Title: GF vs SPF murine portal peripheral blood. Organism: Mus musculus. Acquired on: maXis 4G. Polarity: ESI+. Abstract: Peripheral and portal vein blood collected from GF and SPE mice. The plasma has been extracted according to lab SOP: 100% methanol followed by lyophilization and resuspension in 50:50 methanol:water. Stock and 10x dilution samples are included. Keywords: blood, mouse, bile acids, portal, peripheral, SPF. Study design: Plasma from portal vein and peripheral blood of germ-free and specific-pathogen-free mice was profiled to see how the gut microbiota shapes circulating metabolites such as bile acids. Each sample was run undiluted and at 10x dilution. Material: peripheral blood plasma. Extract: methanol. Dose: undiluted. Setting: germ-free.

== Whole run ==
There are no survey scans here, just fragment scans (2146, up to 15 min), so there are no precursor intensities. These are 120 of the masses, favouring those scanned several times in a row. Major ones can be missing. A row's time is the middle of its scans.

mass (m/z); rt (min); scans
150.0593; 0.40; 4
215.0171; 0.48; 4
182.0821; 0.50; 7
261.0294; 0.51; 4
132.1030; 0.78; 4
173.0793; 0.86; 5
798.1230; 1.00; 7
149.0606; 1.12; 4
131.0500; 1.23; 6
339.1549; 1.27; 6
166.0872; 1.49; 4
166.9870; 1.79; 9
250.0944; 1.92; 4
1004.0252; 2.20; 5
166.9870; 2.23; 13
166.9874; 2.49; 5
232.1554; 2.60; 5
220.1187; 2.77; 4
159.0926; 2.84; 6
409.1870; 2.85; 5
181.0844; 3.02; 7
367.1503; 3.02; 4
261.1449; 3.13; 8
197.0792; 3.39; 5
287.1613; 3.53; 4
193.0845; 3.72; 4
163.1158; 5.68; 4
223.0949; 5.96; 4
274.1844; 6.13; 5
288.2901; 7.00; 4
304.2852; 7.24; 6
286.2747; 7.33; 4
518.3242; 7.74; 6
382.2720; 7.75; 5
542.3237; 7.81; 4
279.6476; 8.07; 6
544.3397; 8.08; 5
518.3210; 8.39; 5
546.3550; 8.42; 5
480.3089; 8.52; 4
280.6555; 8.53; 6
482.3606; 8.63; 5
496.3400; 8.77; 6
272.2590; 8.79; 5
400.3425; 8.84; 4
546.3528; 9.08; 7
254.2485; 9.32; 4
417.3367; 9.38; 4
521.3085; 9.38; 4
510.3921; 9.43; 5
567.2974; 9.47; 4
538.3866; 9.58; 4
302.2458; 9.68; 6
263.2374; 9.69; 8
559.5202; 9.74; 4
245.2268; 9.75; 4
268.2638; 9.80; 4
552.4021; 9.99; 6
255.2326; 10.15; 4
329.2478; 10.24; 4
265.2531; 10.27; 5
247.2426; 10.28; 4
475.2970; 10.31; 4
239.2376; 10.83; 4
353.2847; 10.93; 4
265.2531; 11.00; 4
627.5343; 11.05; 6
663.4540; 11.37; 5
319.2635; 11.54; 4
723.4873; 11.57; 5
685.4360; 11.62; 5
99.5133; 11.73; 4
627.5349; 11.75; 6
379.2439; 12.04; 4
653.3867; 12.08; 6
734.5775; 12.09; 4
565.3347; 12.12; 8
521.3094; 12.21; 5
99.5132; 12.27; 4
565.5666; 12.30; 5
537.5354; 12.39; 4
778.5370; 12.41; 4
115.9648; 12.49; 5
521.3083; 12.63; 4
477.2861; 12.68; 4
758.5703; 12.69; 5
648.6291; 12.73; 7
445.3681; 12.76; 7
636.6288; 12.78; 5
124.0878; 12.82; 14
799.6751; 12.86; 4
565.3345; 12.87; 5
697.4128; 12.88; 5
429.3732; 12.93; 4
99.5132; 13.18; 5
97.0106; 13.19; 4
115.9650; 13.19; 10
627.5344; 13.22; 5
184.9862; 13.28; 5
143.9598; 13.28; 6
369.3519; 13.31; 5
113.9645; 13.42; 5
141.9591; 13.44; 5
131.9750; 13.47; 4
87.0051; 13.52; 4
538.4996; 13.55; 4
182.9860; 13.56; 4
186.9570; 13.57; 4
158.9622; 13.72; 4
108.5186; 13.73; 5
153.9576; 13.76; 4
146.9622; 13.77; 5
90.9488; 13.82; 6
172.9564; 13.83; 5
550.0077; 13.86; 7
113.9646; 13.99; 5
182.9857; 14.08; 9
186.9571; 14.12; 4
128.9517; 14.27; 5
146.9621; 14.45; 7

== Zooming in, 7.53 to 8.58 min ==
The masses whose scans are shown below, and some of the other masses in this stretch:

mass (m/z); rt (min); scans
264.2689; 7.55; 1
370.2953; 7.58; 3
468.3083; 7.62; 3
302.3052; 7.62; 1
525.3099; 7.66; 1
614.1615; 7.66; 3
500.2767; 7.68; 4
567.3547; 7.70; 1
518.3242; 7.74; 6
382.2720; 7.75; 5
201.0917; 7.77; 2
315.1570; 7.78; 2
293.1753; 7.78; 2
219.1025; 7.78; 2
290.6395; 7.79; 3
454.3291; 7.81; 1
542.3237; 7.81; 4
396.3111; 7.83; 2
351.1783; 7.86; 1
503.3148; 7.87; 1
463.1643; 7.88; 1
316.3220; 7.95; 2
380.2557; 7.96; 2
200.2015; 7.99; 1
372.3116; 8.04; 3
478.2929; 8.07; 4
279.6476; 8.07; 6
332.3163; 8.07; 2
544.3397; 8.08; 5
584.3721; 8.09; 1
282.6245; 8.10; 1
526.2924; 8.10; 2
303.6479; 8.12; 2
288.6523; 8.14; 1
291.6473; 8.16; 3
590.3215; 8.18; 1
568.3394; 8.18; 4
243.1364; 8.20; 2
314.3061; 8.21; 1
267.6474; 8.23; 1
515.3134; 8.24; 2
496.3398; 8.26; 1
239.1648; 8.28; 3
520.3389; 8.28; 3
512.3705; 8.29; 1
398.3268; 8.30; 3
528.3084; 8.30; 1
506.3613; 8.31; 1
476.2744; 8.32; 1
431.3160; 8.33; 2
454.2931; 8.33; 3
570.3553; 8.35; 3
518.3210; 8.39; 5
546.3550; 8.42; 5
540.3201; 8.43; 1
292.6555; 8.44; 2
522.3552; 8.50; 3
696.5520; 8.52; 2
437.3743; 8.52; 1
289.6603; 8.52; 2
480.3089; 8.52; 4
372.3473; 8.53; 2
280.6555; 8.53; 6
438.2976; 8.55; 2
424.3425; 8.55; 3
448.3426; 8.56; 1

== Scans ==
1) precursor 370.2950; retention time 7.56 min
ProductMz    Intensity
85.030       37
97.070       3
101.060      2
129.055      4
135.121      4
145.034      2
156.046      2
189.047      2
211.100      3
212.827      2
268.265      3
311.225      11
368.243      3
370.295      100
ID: The ion is C21H40NO4+.
Annotated peaks:
  m/z 370.295 C21H40NO4+ precursor
  m/z 311.225 C18H31O4+ (C3H9N lost)
  m/z 268.265 C17H34NO+
  m/z 129.055 C6H9O3+
  m/z 101.060 C5H9O2+
  m/z 85.030 C4H5O2+

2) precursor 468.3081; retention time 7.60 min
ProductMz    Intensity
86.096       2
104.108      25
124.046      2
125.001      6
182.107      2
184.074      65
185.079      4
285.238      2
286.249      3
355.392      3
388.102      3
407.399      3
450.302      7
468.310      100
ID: [M+H]+ of LPC 14:0, C22H46NO7P (rule-based lipid annotation).
Annotated peaks:
  m/z 468.310 C22H47NO7P+ precursor
  m/z 450.302 C22H45NO6P+ (H2O lost)
  m/z 184.074 C5H15NO4P+
  m/z 125.001 C2H6O4P+
  m/z 104.108 C5H14NO+

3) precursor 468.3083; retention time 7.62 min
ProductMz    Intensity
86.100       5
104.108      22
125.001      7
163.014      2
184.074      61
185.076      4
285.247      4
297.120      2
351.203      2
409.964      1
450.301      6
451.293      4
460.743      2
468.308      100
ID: [M+H]+ of LPC 14:0, C22H46NO7P (rule-based lipid annotation). The spectrum gives chain length, not branching or attachment site.
Annotated peaks:
  m/z 468.308 C22H47NO7P+ precursor
  m/z 450.301 C22H45NO6P+ (H2O lost)
  m/z 184.074 C5H15NO4P+
  m/z 125.001 C2H6O4P+
  m/z 104.108 C5H14NO+

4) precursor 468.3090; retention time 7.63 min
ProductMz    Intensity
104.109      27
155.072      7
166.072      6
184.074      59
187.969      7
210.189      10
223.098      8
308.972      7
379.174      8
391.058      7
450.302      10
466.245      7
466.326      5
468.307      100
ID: The ion is C22H47NO7P+. Class: Glycerophospholipids.
Annotated peaks:
  m/z 468.307 C22H47NO7P+ precursor
  m/z 450.302 C22H45NO6P+ (H2O lost)
  m/z 223.098 C12H15O4+
  m/z 184.074 C5H15NO4P+
  m/z 155.072 C8H11O3+

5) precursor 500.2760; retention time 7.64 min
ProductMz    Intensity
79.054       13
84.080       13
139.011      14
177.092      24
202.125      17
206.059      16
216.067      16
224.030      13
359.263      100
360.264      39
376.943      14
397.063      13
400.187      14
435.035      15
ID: Level 3: LPE 20:5 | C25H42NO7P | [M+H]+. Double-bond position and branching are not determined.
Annotated peaks:
  m/z 400.187 C19H31NO6P+
  m/z 359.263 C23H35O3+
  m/z 216.067 C12H10NO3+
  m/z 206.059 C7H13NO4P+
  m/z 202.125 C13H16NO+
  m/z 177.092 C11H13O2+
  m/z 79.054 C6H7+

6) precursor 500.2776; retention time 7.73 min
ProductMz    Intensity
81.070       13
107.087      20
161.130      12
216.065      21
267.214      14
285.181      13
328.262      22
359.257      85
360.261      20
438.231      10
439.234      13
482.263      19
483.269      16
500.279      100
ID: Level 3: LPE 20:5 | C25H42NO7P | [M+H]+.
Annotated peaks:
  m/z 500.279 C25H43NO7P+ precursor
  m/z 359.257 C23H35O3+
  m/z 267.214 C20H27+
  m/z 216.065 C5H15NO6P+
  m/z 107.087 C8H11+
  m/z 81.070 C6H9+

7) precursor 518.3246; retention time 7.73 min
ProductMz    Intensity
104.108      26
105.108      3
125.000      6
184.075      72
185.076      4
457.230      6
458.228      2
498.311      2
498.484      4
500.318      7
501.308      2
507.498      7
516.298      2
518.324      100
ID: Level 3: LPC 18:3 | C26H48NO7P | [M+H]+. Double-bond position and branching are not determined.
Annotated peaks:
  m/z 518.324 C26H49NO7P+ precursor
  m/z 500.318 C26H47NO6P+ (H2O lost)
  m/z 184.075 C5H15NO4P+
  m/z 125.000 C2H6O4P+
  m/z 104.108 C5H14NO+

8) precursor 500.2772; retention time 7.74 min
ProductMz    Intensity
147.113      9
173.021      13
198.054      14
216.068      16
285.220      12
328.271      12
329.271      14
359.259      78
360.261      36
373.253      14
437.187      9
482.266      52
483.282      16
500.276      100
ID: lysophosphatidylethanolamine; LPE 20:5; C25H42NO7P; [M+H]+.
Annotated peaks:
  m/z 500.276 C25H43NO7P+ precursor
  m/z 482.266 C25H41NO6P+ (H2O lost)
  m/z 373.253 C20H38O4P+
  m/z 359.259 C23H35O3+
  m/z 329.271 C19H37O4+
  m/z 285.220 C20H29O+
  m/z 216.068 C12H10NO3+
  m/z 198.054 C5H13NO5P+
  m/z 173.021 C3H10O6P+

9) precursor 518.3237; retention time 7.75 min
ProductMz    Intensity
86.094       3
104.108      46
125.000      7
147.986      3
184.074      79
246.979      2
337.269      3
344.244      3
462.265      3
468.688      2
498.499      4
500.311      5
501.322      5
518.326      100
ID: [M+H]+ of LPC 18:3, C26H48NO7P (rule-based lipid annotation). Double-bond position and branching are not determined.
Annotated peaks:
  m/z 518.326 C26H49NO7P+ precursor
  m/z 184.074 C5H15NO4P+
  m/z 125.000 C2H6O4P+
  m/z 104.108 C5H14NO+

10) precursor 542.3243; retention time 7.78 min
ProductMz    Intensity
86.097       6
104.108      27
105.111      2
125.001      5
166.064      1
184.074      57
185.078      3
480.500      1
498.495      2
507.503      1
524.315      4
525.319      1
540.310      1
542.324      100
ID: [M+H]+ of LPC 20:5, C28H48NO7P (rule-based lipid annotation).
Annotated peaks:
  m/z 542.324 C28H49NO7P+ precursor
  m/z 524.315 C28H47NO6P+ (H2O lost)
  m/z 184.074 C5H15NO4P+
  m/z 125.001 C2H6O4P+
  m/z 104.108 C5H14NO+
  m/z 86.097 C5H12N+

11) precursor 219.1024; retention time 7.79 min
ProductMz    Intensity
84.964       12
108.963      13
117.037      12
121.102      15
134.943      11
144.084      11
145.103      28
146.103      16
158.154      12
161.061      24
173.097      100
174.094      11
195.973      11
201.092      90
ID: The ion is C13H15O3+.
Annotated peaks:
  m/z 201.092 C13H13O2+ (H2O lost)
  m/z 173.097 C12H13O+ (CH2O2 lost)
  m/z 161.061 C10H9O2+ (C3H6O lost)
  m/z 145.103 C11H13+ (C2H2O3 lost)
  m/z 121.102 C9H13+ (C4H2O3 lost)

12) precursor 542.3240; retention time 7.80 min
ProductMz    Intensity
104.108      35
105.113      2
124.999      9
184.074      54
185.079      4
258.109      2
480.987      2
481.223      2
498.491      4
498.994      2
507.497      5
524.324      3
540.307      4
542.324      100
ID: Lipid: LPC 20:5 (C28H48NO7P, [M+H]+).
Annotated peaks:
  m/z 542.324 C28H49NO7P+ precursor
  m/z 184.074 C5H15NO4P+
  m/z 124.999 C2H6O4P+
  m/z 104.108 C5H14NO+

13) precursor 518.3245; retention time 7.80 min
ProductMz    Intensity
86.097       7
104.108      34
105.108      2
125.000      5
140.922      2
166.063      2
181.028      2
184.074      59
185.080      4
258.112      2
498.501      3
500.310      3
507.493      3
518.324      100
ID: Level 3: LPC 18:3 | C26H48NO7P | [M+H]+. The chain is known only by its carbons and double bonds.
Annotated peaks:
  m/z 518.324 C26H49NO7P+ precursor
  m/z 184.074 C5H15NO4P+
  m/z 166.063 C5H13NO3P+
  m/z 125.000 C2H6O4P+
  m/z 104.108 C5H14NO+
  m/z 86.097 C5H12N+

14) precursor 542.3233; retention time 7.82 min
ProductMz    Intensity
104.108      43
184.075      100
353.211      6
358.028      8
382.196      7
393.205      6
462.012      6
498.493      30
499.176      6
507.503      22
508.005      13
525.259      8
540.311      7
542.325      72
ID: LPC 20:5, C28H48NO7P, [M+H]+; lysophosphatidylcholine by its class-specific fragments. Double-bond position and branching are not determined.
Annotated peaks:
  m/z 542.325 C28H49NO7P+ precursor
  m/z 393.205 C18H34O7P+
  m/z 353.211 C16H34O6P+
  m/z 104.108 C5H14NO+

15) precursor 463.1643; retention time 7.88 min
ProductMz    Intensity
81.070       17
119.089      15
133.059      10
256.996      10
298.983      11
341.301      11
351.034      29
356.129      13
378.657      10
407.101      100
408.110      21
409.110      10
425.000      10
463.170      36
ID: Precursor loses C4H8 to 407.101. No formula scored well. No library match.

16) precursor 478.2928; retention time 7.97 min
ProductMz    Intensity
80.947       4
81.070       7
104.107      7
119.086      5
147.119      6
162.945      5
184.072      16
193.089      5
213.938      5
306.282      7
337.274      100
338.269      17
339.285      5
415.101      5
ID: The ion is C23H45NO7P+. Class: Glycerophospholipids.
Annotated peaks:
  m/z 338.269 C20H36NO3+
  m/z 337.274 C21H37O3+
  m/z 306.282 C20H36NO+
  m/z 147.119 C11H15+
  m/z 119.086 C9H11+
  m/z 104.107 C5H14NO+
  m/z 81.070 C6H9+

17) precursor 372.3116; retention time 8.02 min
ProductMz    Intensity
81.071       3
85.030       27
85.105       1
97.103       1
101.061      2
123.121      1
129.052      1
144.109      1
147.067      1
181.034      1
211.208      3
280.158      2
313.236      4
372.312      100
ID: The ion is C21H42NO4+. Class: Fatty Acyls.
Annotated peaks:
  m/z 372.312 C21H42NO4+ precursor
  m/z 313.236 C18H33O4+ (C3H9N lost)
  m/z 211.208 C14H27O+
  m/z 147.067 C6H11O4+
  m/z 101.061 C5H9O2+
  m/z 97.103 C7H13+
  m/z 85.030 C4H5O2+
  m/z 81.071 C6H9+

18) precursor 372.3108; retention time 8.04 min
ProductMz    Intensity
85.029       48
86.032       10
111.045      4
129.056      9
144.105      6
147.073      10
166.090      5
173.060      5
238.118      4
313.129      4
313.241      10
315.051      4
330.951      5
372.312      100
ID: The ion is C21H42NO4+. Class: Fatty Acyls.
Annotated peaks:
  m/z 372.312 C21H42NO4+ precursor
  m/z 313.241 C18H33O4+ (C3H9N lost)
  m/z 129.056 C6H9O3+
  m/z 111.045 C6H7O2+
  m/z 85.029 C4H5O2+

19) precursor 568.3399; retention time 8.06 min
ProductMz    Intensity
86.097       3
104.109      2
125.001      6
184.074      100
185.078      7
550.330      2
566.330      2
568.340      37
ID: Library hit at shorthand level: LPC 22:6 | C30H50NO7P | [M+H]+. The chain is known only by its carbons and double bonds. Compound class: lysophosphatidylcholine.
Annotated peaks:
  m/z 568.340 C30H51NO7P+ precursor
  m/z 550.330 C30H49NO6P+ (H2O lost)
  m/z 184.074 C5H15NO4P+
  m/z 125.001 C2H6O4P+
  m/z 86.097 C5H12N+

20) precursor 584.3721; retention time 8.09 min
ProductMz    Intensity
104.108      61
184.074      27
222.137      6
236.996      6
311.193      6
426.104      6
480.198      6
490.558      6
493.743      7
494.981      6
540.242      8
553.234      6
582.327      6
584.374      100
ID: Lipid: LPC 23:5 (C31H54NO7P, [M+H]+).
Annotated peaks:
  m/z 584.374 C31H55NO7P+ precursor
  m/z 236.996 C10H6O5P+
  m/z 184.074 C5H15NO4P+
  m/z 104.108 C5H14NO+

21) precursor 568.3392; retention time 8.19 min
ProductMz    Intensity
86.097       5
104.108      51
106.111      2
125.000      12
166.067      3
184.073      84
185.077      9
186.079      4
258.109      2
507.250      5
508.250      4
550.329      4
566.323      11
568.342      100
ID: [M+H]+ of LPC 22:6, C30H50NO7P (rule-based lipid annotation). The chain is known only by its carbons and double bonds.
Annotated peaks:
  m/z 568.342 C30H51NO7P+ precursor
  m/z 550.329 C30H49NO6P+ (H2O lost)
  m/z 184.073 C5H15NO4P+
  m/z 125.000 C2H6O4P+
  m/z 104.108 C5H14NO+
  m/z 86.097 C5H12N+

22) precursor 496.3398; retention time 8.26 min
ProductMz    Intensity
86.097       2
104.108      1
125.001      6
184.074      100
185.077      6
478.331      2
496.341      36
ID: The ion is C24H51NO7P+. Class: Glycerophospholipids.
Annotated peaks:
  m/z 496.341 C24H51NO7P+ precursor
  m/z 184.074 C5H15NO4P+
  m/z 125.001 C2H6O4P+

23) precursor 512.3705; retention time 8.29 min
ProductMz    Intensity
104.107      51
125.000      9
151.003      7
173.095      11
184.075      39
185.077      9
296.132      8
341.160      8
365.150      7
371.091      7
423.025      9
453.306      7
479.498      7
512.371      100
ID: Ion formula probably C25H55NO7P+.

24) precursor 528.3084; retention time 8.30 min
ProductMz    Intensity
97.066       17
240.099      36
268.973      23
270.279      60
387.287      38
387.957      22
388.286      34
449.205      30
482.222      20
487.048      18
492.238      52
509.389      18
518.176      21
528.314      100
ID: lysophosphatidylethanolamine; LPE 22:5; C27H46NO7P; [M+H]+. The chain is known only by its carbons and double bonds.
Annotated peaks:
  m/z 528.314 C27H47NO7P+ precursor
  m/z 388.286 C24H38NO3+
  m/z 270.279 C17H36NO+
  m/z 240.099 C8H19NO5P+
  m/z 97.066 C6H9O+

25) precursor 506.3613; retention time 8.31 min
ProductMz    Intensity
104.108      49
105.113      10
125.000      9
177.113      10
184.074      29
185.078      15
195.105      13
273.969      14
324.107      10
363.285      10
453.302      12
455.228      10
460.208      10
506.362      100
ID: Ion formula probably C26H53NO6P+.

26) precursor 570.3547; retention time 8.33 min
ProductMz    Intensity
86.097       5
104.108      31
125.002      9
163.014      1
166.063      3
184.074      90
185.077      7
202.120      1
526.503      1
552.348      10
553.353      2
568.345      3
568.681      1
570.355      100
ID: lysophosphatidylcholine; LPC 22:5; C30H52NO7P; [M+H]+.
Annotated peaks:
  m/z 570.355 C30H53NO7P+ precursor
  m/z 552.348 C30H51NO6P+ (H2O lost)
  m/z 184.074 C5H15NO4P+
  m/z 125.002 C2H6O4P+
  m/z 104.108 C5H14NO+
  m/z 86.097 C5H12N+

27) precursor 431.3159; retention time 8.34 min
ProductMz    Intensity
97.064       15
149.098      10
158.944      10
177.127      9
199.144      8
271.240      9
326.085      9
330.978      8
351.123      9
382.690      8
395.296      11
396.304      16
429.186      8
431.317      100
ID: Ion formula probably C27H43O4+.

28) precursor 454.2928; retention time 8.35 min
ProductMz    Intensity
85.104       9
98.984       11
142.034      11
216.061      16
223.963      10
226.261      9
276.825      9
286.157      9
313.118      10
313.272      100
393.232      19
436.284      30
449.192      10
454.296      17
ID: Level 3: LPE 16:0 | C21H44NO7P | [M+H]+.
Annotated peaks:
  m/z 454.296 C21H45NO7P+ precursor
  m/z 436.284 C21H43NO6P+ (H2O lost)
  m/z 98.984 H4O4P+

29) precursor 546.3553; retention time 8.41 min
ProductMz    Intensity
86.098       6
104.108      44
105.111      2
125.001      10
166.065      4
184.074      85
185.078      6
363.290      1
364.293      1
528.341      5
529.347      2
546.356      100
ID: Lipid: LPC 20:3 (C28H52NO7P, [M+H]+).
Annotated peaks:
  m/z 546.356 C28H53NO7P+ precursor
  m/z 184.074 C5H15NO4P+
  m/z 166.065 C12H8N+
  m/z 125.001 C2H6O4P+
  m/z 104.108 C5H14NO+
  m/z 86.098 C5H12N+

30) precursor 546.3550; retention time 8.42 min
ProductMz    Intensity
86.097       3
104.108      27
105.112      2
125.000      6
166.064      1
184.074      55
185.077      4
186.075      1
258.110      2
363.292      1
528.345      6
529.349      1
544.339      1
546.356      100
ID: [M+H]+ of LPC 20:3, C28H52NO7P (rule-based lipid annotation). The chain is known only by its carbons and double bonds.
Annotated peaks:
  m/z 546.356 C28H53NO7P+ precursor
  m/z 528.345 C28H51NO6P+ (H2O lost)
  m/z 184.074 C5H15NO4P+
  m/z 125.000 C2H6O4P+
  m/z 104.108 C5H14NO+
  m/z 86.097 C5H12N+

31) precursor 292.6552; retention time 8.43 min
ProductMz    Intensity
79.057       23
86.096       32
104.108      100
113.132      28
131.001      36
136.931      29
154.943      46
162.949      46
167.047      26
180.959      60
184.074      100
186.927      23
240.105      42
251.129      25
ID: Low-mass fragments fit 86.096 C5H12N+. No formula scored well. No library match.

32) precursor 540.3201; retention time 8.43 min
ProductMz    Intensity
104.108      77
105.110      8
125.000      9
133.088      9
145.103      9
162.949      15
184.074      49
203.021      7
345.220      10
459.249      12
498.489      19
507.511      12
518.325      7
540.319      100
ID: Low-mass fragments fit 145.103 C11H13+, 104.108 C5H14NO+. No formula scored well. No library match.

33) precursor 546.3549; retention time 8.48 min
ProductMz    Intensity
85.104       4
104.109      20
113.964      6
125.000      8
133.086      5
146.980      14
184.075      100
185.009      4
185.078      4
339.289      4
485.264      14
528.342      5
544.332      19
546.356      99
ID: Likely formula C28H52NO7P ([M+H]+, ion C28H53NO7P+). Class: Glycerophospholipids.
Annotated peaks:
  m/z 546.356 C28H53NO7P+ precursor
  m/z 184.075 C5H15NO4P+
  m/z 125.000 C2H6O4P+
  m/z 104.109 C5H14NO+

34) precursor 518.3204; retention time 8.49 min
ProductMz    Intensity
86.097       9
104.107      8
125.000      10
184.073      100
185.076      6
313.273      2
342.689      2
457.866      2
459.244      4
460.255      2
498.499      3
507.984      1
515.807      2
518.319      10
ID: The ion is C24H50NNaO7P+. Class: Glycerophospholipids. A better scan would help confirm this.
Annotated peaks:
  m/z 104.107 C5H14NO+
  m/z 86.097 C5H12N+

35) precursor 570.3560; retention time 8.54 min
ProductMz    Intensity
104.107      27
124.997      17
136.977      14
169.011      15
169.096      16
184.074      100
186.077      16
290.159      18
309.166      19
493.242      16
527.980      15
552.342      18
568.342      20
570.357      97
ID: [M+H]+ of LPC 22:5, C30H52NO7P (rule-based lipid annotation).
Annotated peaks:
  m/z 570.357 C30H53NO7P+ precursor
  m/z 184.074 C5H15NO4P+
  m/z 104.107 C5H14NO+

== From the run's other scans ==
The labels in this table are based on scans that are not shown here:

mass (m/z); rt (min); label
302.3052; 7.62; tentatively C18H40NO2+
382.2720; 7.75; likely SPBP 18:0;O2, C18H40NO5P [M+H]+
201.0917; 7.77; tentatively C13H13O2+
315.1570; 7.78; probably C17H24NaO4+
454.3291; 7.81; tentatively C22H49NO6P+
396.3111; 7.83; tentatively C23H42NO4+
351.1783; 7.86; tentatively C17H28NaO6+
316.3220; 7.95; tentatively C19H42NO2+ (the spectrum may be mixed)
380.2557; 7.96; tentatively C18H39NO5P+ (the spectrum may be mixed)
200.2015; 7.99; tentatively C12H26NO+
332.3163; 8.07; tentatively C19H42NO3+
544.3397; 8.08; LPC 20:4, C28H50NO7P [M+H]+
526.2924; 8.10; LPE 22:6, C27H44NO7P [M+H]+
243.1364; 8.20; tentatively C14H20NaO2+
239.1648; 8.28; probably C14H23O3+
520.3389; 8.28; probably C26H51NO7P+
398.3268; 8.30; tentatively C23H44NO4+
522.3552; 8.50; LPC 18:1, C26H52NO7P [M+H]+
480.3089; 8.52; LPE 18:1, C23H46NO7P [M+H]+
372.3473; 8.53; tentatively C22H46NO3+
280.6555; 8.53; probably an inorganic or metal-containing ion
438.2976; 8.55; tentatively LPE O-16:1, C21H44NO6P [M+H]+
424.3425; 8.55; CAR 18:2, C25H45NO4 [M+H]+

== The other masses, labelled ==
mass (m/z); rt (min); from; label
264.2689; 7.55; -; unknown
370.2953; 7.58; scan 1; C21H40NO4+
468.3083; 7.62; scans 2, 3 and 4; LPC 14:0, C22H46NO7P [M+H]+
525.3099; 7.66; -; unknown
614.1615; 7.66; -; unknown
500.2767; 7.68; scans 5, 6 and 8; LPE 20:5, C25H42NO7P [M+H]+
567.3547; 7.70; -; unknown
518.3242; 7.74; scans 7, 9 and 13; LPC 18:3, C26H48NO7P [M+H]+
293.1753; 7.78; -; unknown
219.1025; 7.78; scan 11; C13H15O3+
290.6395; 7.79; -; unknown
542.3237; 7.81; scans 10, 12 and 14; LPC 20:5, C28H48NO7P [M+H]+
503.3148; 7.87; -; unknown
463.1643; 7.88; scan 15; unknown
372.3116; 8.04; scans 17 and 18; C21H42NO4+
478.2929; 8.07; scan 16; C23H45NO7P+
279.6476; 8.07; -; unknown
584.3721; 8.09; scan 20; LPC 23:5, C31H54NO7P [M+H]+
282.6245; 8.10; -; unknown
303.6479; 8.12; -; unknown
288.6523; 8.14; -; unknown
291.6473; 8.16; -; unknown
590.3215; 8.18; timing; probably [M+Na]+ of the molecule that gives 568.3394 (putatively LPC 22:6)
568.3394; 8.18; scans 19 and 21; putatively LPC 22:6, C30H50NO7P [M+H]+
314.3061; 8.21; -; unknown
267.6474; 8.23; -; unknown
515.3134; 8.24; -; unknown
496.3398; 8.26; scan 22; C24H51NO7P+
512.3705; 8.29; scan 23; tentatively C25H55NO7P+
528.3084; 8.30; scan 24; LPE 22:5, C27H46NO7P [M+H]+
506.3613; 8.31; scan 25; tentatively C26H53NO6P+
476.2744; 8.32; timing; probably [M+Na]+ of the molecule that gives 454.2931 (LPE 16:0)
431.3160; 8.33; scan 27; tentatively C27H43O4+
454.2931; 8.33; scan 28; LPE 16:0, C21H44NO7P [M+H]+
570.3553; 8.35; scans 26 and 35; LPC 22:5, C30H52NO7P [M+H]+
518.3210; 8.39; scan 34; probably C24H50NNaO7P+
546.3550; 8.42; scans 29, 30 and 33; LPC 20:3, C28H52NO7P [M+H]+
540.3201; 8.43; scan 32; unknown
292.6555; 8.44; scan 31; unknown
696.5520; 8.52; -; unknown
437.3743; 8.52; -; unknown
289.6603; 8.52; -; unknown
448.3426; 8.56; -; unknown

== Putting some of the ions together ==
- At 8.18 min, 2 masses probably come from one molecule, putatively LPC 22:6 (C30H50NO7P): 568.3394 [M+H]+ and 590.3215 [M+Na]+.
- At 8.33 min, 2 masses probably come from one molecule, LPE 16:0 (C21H44NO7P): 454.2931 [M+H]+ and 476.2744 [M+Na]+.